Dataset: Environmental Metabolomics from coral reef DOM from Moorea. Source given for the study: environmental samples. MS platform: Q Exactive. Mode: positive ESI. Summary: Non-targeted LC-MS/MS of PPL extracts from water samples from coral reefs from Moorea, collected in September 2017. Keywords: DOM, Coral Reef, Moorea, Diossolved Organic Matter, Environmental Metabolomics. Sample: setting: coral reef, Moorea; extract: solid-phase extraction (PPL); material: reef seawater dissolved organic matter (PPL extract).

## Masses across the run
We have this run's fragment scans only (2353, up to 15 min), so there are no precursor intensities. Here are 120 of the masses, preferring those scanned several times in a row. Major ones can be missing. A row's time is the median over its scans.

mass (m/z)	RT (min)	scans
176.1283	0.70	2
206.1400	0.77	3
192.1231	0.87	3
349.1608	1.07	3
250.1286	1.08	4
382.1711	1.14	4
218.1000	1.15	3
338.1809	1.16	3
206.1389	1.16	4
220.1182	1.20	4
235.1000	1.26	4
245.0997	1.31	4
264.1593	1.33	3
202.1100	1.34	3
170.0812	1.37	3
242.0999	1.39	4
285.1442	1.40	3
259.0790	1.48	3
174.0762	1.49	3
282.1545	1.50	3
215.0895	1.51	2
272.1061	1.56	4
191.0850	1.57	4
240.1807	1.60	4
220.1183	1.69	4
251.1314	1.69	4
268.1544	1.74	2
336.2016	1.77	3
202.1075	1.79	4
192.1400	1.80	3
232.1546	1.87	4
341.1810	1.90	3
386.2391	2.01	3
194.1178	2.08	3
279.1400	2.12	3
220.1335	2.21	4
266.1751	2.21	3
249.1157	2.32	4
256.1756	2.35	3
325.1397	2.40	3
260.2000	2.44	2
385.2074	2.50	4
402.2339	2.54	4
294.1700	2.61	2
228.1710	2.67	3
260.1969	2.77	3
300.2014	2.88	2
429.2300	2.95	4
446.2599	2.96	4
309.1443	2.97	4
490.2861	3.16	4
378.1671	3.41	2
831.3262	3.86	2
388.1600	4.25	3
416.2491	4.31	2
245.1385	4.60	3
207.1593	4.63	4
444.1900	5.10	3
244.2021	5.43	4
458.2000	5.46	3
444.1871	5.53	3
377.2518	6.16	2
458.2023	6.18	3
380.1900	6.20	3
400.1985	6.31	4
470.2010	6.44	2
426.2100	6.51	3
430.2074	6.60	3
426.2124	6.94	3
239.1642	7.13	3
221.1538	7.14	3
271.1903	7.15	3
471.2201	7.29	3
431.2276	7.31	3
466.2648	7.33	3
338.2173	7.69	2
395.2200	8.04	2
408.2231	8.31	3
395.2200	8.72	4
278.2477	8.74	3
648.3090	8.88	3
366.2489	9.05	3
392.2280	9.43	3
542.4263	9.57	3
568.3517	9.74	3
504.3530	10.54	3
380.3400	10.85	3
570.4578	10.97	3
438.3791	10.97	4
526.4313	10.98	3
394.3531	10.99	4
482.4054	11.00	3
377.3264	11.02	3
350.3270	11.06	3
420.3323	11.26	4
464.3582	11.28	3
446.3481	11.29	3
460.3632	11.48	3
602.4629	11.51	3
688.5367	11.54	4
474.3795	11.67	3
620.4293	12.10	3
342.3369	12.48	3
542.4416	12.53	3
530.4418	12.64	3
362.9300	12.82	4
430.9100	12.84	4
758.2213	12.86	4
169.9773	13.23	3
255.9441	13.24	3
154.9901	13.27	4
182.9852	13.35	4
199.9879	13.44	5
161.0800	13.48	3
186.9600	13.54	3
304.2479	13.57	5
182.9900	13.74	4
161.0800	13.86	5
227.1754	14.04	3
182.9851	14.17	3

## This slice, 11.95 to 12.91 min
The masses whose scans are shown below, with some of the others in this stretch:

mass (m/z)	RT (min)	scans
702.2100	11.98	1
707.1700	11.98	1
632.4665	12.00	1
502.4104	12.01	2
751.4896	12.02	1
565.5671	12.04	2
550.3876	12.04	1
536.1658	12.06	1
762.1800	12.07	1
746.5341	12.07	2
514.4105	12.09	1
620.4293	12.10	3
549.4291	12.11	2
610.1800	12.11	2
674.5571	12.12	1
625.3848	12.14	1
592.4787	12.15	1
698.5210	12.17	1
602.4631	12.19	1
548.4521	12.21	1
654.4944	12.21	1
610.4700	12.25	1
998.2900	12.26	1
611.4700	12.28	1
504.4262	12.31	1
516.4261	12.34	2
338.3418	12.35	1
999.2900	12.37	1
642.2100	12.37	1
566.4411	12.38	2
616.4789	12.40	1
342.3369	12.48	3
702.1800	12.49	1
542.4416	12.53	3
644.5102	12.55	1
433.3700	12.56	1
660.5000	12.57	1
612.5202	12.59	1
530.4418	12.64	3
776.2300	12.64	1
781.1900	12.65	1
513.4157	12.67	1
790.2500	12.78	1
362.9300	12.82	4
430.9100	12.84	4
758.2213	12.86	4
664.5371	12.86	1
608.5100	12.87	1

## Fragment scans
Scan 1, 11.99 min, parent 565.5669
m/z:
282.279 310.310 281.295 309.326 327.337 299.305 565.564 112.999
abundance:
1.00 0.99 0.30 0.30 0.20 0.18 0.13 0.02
[M+H]+ of C36H72N2O2; probably N-[2-(hexadecanoylamino)ethyl]octadecanamide, CCCCCCCCCCCCCCCCCC(=O)NCCNC(=O)CCCCCCCCCCCCCCC or a near isomer. Confidence 0.73.
Fragment ions:
- 565.564: precursor
- 327.337: C20H43N2O+
- 310.310: C20H40NO+
- 309.326: C20H41N2+
- 299.305: C18H39N2O+
- 282.279: C18H36NO+
- 281.295: C18H37N2+

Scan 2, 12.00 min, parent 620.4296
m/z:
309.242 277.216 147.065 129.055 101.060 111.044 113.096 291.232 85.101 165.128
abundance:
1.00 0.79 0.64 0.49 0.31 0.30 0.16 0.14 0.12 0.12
Ranked ion formulas (unconfirmed): C32H63NO8P+ 0.52. Top candidate: [M+H]+ of C32H62NO8P. If C32H63NO8P+: assigned ions: 309.242 C19H33O3+, 291.232 C19H31O2+, 277.216 C18H29O2+, 165.128 C11H17O+, 147.065 C6H11O4+, 129.055 C6H9O3+, 113.096 C7H13O+, 111.044 C6H7O2+, 101.060 C5H9O2+, 85.101 C6H13+. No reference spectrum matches.

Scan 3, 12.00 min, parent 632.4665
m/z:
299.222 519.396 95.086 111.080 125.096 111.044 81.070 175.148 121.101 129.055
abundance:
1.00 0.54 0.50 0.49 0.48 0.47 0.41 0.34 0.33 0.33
By mass alone: 129.055 C6H9O3+, 125.096 C8H13O+, 121.101 C9H13+, 111.080 C7H11O+, 111.044 C6H7O2+, 95.086 C7H11+, 81.070 C6H9+. No formula scored well. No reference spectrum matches.

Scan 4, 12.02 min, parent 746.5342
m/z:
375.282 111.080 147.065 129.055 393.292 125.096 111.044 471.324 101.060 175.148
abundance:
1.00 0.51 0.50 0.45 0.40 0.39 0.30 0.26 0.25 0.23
Ranked ion formulas (unconfirmed): C40H77NO9P+ 0.70. Top candidate: [M+H]+ of C40H76NO9P. If C40H77NO9P+: assigned ions: 471.324 C26H48O5P+, 175.148 C13H19+, 147.065 C6H11O4+, 129.055 C6H9O3+, 125.096 C8H13O+, 111.080 C7H11O+, 111.044 C6H7O2+, 101.060 C5H9O2+. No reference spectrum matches.

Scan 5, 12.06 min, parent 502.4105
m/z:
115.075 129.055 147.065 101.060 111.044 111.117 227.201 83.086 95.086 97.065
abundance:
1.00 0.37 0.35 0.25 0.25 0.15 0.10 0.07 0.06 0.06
Ion C28H56NO6+, likely [M+NH4]+ of C28H52O6; structure open. Confidence 0.93.
Fragment ions:
- 227.201: C14H27O2+
- 147.065: C6H11O4+
- 129.055: C6H9O3+
- 115.075: C6H11O2+
- 111.117: C8H15+
- 111.044: C6H7O2+
- 101.060: C5H9O2+
- 97.065: C6H9O+
- 95.086: C7H11+
- 83.086: C6H11+

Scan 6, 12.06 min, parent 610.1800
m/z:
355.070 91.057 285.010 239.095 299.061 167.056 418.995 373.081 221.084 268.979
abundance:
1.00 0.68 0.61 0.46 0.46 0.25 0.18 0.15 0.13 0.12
Likely siloxane background ion. Confidence 0.95.

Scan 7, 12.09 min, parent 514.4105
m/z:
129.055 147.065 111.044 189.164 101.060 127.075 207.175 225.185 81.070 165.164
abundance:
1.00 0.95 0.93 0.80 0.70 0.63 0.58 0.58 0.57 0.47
Best ion formula, uncertain: C29H56NO6+. Confidence 0.77.
Fragment ions:
- 225.185: C14H25O2+
- 207.175: C14H23O+
- 189.164: C14H21+
- 165.164: C12H21+
- 147.065: C6H11O4+
- 129.055: C6H9O3+
- 127.075: C7H11O2+
- 111.044: C6H7O2+
- 101.060: C5H9O2+
- 81.070: C6H9+

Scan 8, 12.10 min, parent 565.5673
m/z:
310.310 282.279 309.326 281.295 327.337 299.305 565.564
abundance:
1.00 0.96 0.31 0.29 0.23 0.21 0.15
[M+H]+ of C36H72N2O2; probably N-[2-(hexadecanoylamino)ethyl]octadecanamide, CCCCCCCCCCCCCCCCCC(=O)NCCNC(=O)CCCCCCCCCCCCCCC or a near isomer. Confidence 0.73.
Fragment ions:
- 565.564: precursor
- 327.337: C20H43N2O+
- 310.310: C20H40NO+
- 309.326: C20H41N2+
- 299.305: C18H39N2O+
- 282.279: C18H36NO+
- 281.295: C18H37N2+

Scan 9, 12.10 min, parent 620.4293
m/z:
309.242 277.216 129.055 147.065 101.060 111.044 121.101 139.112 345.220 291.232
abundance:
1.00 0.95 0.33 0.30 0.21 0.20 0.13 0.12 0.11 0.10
Best ion formula, uncertain: C32H63NO8P+. The call may need more than this one scan. Confidence 0.66.
Fragment ions:
- 309.242: C19H33O3+
- 291.232: C19H31O2+
- 277.216: C18H29O2+
- 147.065: C6H11O4+
- 139.112: C9H15O+
- 129.055: C6H9O3+
- 121.101: C9H13+
- 111.044: C6H7O2+
- 101.060: C5H9O2+

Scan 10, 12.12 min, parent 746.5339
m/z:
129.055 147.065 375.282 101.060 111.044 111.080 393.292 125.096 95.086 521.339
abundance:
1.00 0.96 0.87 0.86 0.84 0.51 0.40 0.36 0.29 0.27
Ranked ion formulas (unconfirmed): C40H77NO9P+ 0.78. Top candidate: [M+H]+ of C40H76NO9P. If C40H77NO9P+: assigned ions: 147.065 C6H11O4+, 129.055 C6H9O3+, 125.096 C8H13O+, 111.080 C7H11O+, 111.044 C6H7O2+, 101.060 C5H9O2+, 95.086 C7H11+. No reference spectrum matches.

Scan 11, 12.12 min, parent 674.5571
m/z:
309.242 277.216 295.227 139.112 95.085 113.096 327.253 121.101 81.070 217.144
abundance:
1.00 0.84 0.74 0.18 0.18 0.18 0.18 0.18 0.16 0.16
Ion formula C38H76NO8+; adduct and structure open. Confidence 0.97.
Fragment ions:
- 327.253: C19H35O4+
- 309.242: C19H33O3+
- 295.227: C18H31O3+
- 277.216: C18H29O2+
- 217.144: C11H21O4+
- 139.112: C9H15O+
- 121.101: C9H13+
- 113.096: C7H13O+
- 95.085: C7H11+
- 81.070: C6H9+

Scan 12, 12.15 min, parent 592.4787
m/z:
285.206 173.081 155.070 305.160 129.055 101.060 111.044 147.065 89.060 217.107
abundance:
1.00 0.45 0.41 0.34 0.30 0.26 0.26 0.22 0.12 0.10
Ranked ion formulas (unconfirmed): C32H66NO8+ 0.86. Top candidate: [M+NH4]+ of C32H62O8. If C32H66NO8+: peaks explained: 305.160 C14H25O7+, 285.206 C16H29O4+, 217.107 C10H17O5+, 173.081 C8H13O4+, 155.070 C8H11O3+, 147.065 C6H11O4+, 129.055 C6H9O3+, 111.044 C6H7O2+, 101.060 C5H9O2+. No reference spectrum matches.

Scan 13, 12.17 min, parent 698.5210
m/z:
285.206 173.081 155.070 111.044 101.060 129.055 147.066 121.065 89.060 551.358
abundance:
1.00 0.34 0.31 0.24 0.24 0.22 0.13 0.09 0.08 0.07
Ranked ion formulas (unconfirmed): C39H72NO9+ 0.74. Top candidate: [M+H]+ of C39H71NO9. If C39H72NO9+: assigned product ions: 285.206 C16H29O4+, 173.081 C8H13O4+, 155.070 C8H11O3+, 147.066 C6H11O4+, 129.055 C6H9O3+, 121.065 C8H9O+, 111.044 C6H7O2+, 101.060 C5H9O2+. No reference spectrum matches.

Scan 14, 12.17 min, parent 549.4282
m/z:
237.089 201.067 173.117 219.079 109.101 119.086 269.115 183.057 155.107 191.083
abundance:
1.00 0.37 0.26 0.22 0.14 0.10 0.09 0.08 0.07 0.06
Ranked ion formulas (unconfirmed): C30H62O6P+ 0.64; C35H58NaO3+ 0.16. Top candidate: [M+H]+ of C30H61O6P. If C30H62O6P+: peaks explained: 269.115 C10H22O6P+, 237.089 C9H18O5P+, 219.079 C9H16O4P+, 201.067 C9H14O3P+, 191.083 C8H16O3P+, 173.117 C9H17O3+, 155.107 C9H15O2+, 119.086 C9H11+, 109.101 C8H13+. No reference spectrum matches.

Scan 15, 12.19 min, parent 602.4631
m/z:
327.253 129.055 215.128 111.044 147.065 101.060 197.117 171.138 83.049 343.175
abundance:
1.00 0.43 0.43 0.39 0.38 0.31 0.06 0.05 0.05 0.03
Ion C33H64NO8+, likely [M+NH4]+ of C33H60O8; structure open. Confidence 0.94.
Fragment ions:
- 327.253: C19H35O4+
- 215.128: C11H19O4+
- 197.117: C11H17O3+
- 171.138: C10H19O2+
- 147.065: C6H11O4+
- 129.055: C6H9O3+
- 111.044: C6H7O2+
- 101.060: C5H9O2+
- 83.049: C5H7O+
Chance of each structure for C33H60O8 [M+NH4]+:
- CCCCC(CC)COC(=O)CCCCC(=O)OCC(C)(C)COC(=O)CCCCC(=O)OCC(CC)CCCC (in silico): 0.11
- something else: 0.89

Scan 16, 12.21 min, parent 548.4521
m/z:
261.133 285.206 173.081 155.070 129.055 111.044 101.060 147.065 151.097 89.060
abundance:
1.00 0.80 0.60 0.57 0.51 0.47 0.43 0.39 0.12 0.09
Ion C30H62NO7+, likely [M+NH4]+ of C30H58O7; structure open. Confidence 0.99. Class: Fatty Acyls.
Fragment ions:
- 285.206: C16H29O4+
- 261.133: C12H21O6+
- 173.081: C8H13O4+
- 155.070: C8H11O3+
- 151.097: C6H15O4+
- 147.065: C6H11O4+
- 129.055: C6H9O3+
- 111.044: C6H7O2+
- 101.060: C5H9O2+

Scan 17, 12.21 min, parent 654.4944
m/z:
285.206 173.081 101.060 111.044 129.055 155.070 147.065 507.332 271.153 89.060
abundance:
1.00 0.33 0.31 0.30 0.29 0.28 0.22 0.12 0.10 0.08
Ion C37H68NO8+, likely [M+NH4]+ of C37H64O8; structure open. Confidence 0.98.
Fragment ions:
- 285.206: C16H29O4+
- 271.153: C14H23O5+
- 173.081: C8H13O4+
- 155.070: C8H11O3+
- 147.065: C6H11O4+
- 129.055: C6H9O3+
- 111.044: C6H7O2+
- 101.060: C5H9O2+

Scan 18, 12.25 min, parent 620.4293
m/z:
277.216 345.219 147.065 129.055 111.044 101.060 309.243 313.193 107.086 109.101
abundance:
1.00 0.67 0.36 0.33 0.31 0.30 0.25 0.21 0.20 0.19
Ranked ion formulas (unconfirmed): C32H63NO8P+ 0.73. Top candidate: [M+H]+ of C32H62NO8P. If C32H63NO8P+: assigned ions: 345.219 C18H34O4P+, 313.193 C17H30O3P+, 309.243 C19H33O3+, 277.216 C18H29O2+, 147.065 C6H11O4+, 129.055 C6H9O3+, 111.044 C6H7O2+, 109.101 C8H13+, 107.086 C8H11+, 101.060 C5H9O2+. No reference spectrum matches.

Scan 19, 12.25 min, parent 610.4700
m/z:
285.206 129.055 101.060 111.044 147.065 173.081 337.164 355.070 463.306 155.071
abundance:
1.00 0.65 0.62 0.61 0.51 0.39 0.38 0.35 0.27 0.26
By mass alone: 173.081 C8H13O4+, 155.071 C8H11O3+, 147.065 C6H11O4+, 129.055 C6H9O3+, 111.044 C6H7O2+, 101.060 C5H9O2+. No formula scored well. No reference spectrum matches.

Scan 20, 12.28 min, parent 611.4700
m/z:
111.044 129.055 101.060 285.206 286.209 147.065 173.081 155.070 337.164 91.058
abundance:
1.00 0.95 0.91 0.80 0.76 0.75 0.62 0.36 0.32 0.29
By mass alone: 173.081 C8H13O4+, 155.070 C8H11O3+, 147.065 C6H11O4+, 129.055 C6H9O3+, 111.044 C6H7O2+, 101.060 C5H9O2+. No formula scored well. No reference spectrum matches.

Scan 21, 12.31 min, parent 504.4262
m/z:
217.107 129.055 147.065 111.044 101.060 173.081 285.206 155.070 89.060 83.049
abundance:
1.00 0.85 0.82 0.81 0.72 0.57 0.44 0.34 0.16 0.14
Ion C28H58NO6+, likely [M+NH4]+ of C28H54O6; structure open. Confidence 0.99.
Fragment ions:
- 217.107: C10H17O5+
- 173.081: C8H13O4+
- 155.070: C8H11O3+
- 147.065: C6H11O4+
- 129.055: C6H9O3+
- 111.044: C6H7O2+
- 101.060: C5H9O2+
- 83.049: C5H7O+

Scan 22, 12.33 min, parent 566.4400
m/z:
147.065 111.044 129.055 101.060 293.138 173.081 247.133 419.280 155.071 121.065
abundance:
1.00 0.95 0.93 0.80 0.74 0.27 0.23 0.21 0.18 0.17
Ion C33H60NO6+, likely [M+NH4]+ of C33H56O6; structure open. Confidence 0.97.
Fragment ions:
- 293.138: C16H21O5+
- 247.133: C15H19O3+
- 173.081: C8H13O4+
- 155.071: C8H11O3+
- 147.065: C6H11O4+
- 129.055: C6H9O3+
- 121.065: C8H9O+
- 111.044: C6H7O2+
- 101.060: C5H9O2+

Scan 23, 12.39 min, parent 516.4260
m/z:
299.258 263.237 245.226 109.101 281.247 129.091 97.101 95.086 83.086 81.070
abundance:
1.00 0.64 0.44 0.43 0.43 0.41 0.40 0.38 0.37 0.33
Ion C29H58NO6+, likely [M+NH4]+ of C29H54O6; structure open. Confidence 0.96.
Fragment ions:
- 299.258: C18H35O3+
- 281.247: C18H33O2+
- 263.237: C18H31O+
- 245.226: C18H29+
- 129.091: C7H13O2+
- 109.101: C8H13+
- 97.101: C7H13+
- 95.086: C7H11+
- 83.086: C6H11+
- 81.070: C6H9+

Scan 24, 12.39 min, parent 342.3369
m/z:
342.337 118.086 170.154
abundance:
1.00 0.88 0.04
Ion formula C21H44NO2+; adduct and structure open. Confidence 0.99.
Fragment ions:
- 342.337: precursor
- 170.154: C10H20NO+ loss of C11H24O
- 118.086: C5H12NO2+

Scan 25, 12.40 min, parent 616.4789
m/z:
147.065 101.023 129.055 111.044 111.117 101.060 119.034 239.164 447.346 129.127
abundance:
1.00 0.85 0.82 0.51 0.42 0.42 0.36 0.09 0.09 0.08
Ranked ion formulas (unconfirmed): C34H66NO8+ 0.80. If C34H66NO8+: assigned ions: 239.164 C14H23O3+, 147.065 C6H11O4+, 129.127 C8H17O+, 129.055 C6H9O3+, 119.034 C4H7O4+, 111.117 C8H15+, 111.044 C6H7O2+, 101.060 C5H9O2+, 101.023 C4H5O3+. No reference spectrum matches.

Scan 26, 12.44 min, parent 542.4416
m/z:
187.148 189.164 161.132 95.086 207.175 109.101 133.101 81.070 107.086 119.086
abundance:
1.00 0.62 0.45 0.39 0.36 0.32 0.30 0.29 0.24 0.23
Ion C31H60NO6+, likely [M+NH4]+ of C31H56O6; structure open. Confidence 0.82.
Fragment ions:
- 207.175: C14H23O+
- 189.164: C14H21+
- 187.148: C14H19+
- 161.132: C12H17+
- 133.101: C10H13+
- 119.086: C9H11+
- 109.101: C8H13+
- 107.086: C8H11+
- 95.086: C7H11+
- 81.070: C6H9+

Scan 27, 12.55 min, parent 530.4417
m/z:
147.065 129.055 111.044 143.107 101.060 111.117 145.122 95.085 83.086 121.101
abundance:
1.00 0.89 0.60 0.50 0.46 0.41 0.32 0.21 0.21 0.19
Ion C30H60NO6+, likely [M+NH4]+ of C30H56O6; structure open. Confidence 0.97. Class: Fatty Acyls.
Fragment ions:
- 147.065: C6H11O4+
- 145.122: C8H17O2+
- 143.107: C8H15O2+
- 129.055: C6H9O3+
- 121.101: C9H13+
- 111.117: C8H15+
- 111.044: C6H7O2+
- 101.060: C5H9O2+
- 95.085: C7H11+
- 83.086: C6H11+

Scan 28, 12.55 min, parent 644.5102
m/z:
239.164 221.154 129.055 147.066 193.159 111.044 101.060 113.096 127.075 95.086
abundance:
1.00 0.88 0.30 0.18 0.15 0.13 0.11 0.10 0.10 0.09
Ranked ion formulas (unconfirmed): C36H70NO8+ 0.80. If C36H70NO8+: assigned product ions: 239.164 C14H23O3+, 221.154 C14H21O2+, 193.159 C13H21O+, 147.066 C6H11O4+, 129.055 C6H9O3+, 127.075 C7H11O2+, 113.096 C7H13O+, 111.044 C6H7O2+, 101.060 C5H9O2+, 95.086 C7H11+. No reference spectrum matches.

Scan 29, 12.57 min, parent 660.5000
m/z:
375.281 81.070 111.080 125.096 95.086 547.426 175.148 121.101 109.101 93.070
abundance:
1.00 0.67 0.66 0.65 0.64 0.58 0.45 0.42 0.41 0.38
By mass alone: 125.096 C8H13O+, 121.101 C9H13+, 111.080 C7H11O+, 109.101 C8H13+, 95.086 C7H11+, 93.070 C7H9+, 81.070 C6H9+. No formula scored well. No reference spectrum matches.

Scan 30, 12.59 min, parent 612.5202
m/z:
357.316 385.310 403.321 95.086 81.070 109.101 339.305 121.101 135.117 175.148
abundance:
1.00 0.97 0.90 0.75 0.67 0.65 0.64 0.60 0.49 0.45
By mass alone: 135.117 C10H15+, 121.101 C9H13+, 109.101 C8H13+, 95.086 C7H11+, 81.070 C6H9+. No formula scored well. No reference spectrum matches.

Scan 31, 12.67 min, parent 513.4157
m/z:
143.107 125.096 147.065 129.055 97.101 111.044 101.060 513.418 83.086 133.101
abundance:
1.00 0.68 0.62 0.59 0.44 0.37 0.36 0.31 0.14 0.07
Comes out with scan 27, and together they fit one molecule, C30H56O6, as [M+NH4]+ there and [M+H]+ here. That would make the ion C30H57O6+.
Fragment ions:
- 513.418: precursor
- 147.065: C6H11O4+
- 143.107: C8H15O2+
- 133.101: C10H13+
- 129.055: C6H9O3+
- 125.096: C8H13O+
- 111.044: C6H7O2+
- 101.060: C5H9O2+
- 97.101: C7H13+
- 83.086: C6H11+

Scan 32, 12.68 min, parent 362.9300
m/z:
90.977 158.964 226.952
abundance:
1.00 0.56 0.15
Likely salt cluster ion. Confidence 0.97.

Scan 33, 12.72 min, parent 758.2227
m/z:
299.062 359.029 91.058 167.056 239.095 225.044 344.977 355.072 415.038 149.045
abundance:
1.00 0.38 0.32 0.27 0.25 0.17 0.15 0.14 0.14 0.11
Likely siloxane background ion. Confidence 0.95.

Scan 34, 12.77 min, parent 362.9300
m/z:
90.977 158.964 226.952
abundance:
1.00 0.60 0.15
Likely salt cluster ion. Confidence 0.97.

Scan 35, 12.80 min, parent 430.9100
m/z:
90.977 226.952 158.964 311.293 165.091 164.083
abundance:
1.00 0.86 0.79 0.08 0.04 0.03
Likely salt cluster ion. Confidence 0.80.

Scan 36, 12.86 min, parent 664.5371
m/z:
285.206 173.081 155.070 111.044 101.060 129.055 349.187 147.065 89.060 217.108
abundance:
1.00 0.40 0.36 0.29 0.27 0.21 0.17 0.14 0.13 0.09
By mass alone: 173.081 C8H13O4+, 155.070 C8H11O3+, 147.065 C6H11O4+, 129.055 C6H9O3+, 111.044 C6H7O2+, 101.060 C5H9O2+, 89.060 C4H9O2+. Ranked ion formulas (unconfirmed): C36H74NO9+ 0.36. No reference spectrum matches.

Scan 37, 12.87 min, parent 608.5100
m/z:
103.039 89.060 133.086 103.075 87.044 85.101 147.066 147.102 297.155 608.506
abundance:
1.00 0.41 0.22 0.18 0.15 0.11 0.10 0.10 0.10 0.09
Ion C33H70NO8+, likely [M+NH4]+ of C33H66O8; structure open. Confidence 0.99.
Fragment ions:
- 608.506: precursor
- 297.155: C12H25O8+
- 147.102: C7H15O3+
- 147.066: C6H11O4+
- 103.075: C5H11O2+
- 103.039: C4H7O3+
- 87.044: C4H7O2+
- 85.101: C6H13+

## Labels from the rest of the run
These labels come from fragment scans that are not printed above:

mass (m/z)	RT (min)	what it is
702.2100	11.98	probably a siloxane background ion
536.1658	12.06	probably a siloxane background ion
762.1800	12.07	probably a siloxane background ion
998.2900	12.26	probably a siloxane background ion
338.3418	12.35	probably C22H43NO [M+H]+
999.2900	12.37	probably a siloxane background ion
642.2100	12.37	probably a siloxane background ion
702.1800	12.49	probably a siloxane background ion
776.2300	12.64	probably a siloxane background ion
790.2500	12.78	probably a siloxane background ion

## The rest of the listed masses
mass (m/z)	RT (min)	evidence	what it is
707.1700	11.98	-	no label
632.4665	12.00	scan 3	no label
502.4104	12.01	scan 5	probably C28H52O6 [M+NH4]+
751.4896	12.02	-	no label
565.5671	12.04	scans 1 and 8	likely N-[2-(hexadecanoylamino)ethyl]octadecanamide or an isomer, C36H72N2O2 [M+H]+, usually a lab contaminant
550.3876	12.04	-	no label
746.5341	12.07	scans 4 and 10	no label
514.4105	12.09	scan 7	tentatively C29H56NO6+
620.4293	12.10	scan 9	tentatively C32H63NO8P+
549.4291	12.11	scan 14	no label
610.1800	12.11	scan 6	probably a siloxane background ion
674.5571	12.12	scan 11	C38H76NO8+
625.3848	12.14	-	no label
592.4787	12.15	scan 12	no label
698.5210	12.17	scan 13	no label
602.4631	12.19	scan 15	probably C33H60O8 [M+NH4]+
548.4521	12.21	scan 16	probably C30H58O7 [M+NH4]+
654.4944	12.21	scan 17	probably C37H64O8 [M+NH4]+
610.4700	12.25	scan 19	no label
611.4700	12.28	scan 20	no label
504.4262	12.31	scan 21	probably C28H54O6 [M+NH4]+
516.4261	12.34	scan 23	probably C29H54O6 [M+NH4]+
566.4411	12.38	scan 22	probably C33H56O6 [M+NH4]+
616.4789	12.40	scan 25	no label
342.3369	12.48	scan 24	C21H44NO2+
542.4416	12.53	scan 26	probably C31H56O6 [M+NH4]+
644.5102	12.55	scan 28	no label
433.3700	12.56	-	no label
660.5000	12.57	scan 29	no label
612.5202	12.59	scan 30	no label
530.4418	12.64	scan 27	probably C30H56O6 [M+NH4]+
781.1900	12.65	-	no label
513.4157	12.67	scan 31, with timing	probably [M+H]+ of the molecule that gives 530.4418 (C30H56O6)
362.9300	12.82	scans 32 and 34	probably a salt cluster ion
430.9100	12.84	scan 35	probably a salt cluster ion
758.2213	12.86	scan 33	probably a siloxane background ion
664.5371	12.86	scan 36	no label
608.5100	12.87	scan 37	probably C33H66O8 [M+NH4]+

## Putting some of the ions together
- At 12.64 min, 2 masses probably come from one molecule, C30H56O6: 530.4418 [M+NH4]+ and 513.4157 [M+H]+.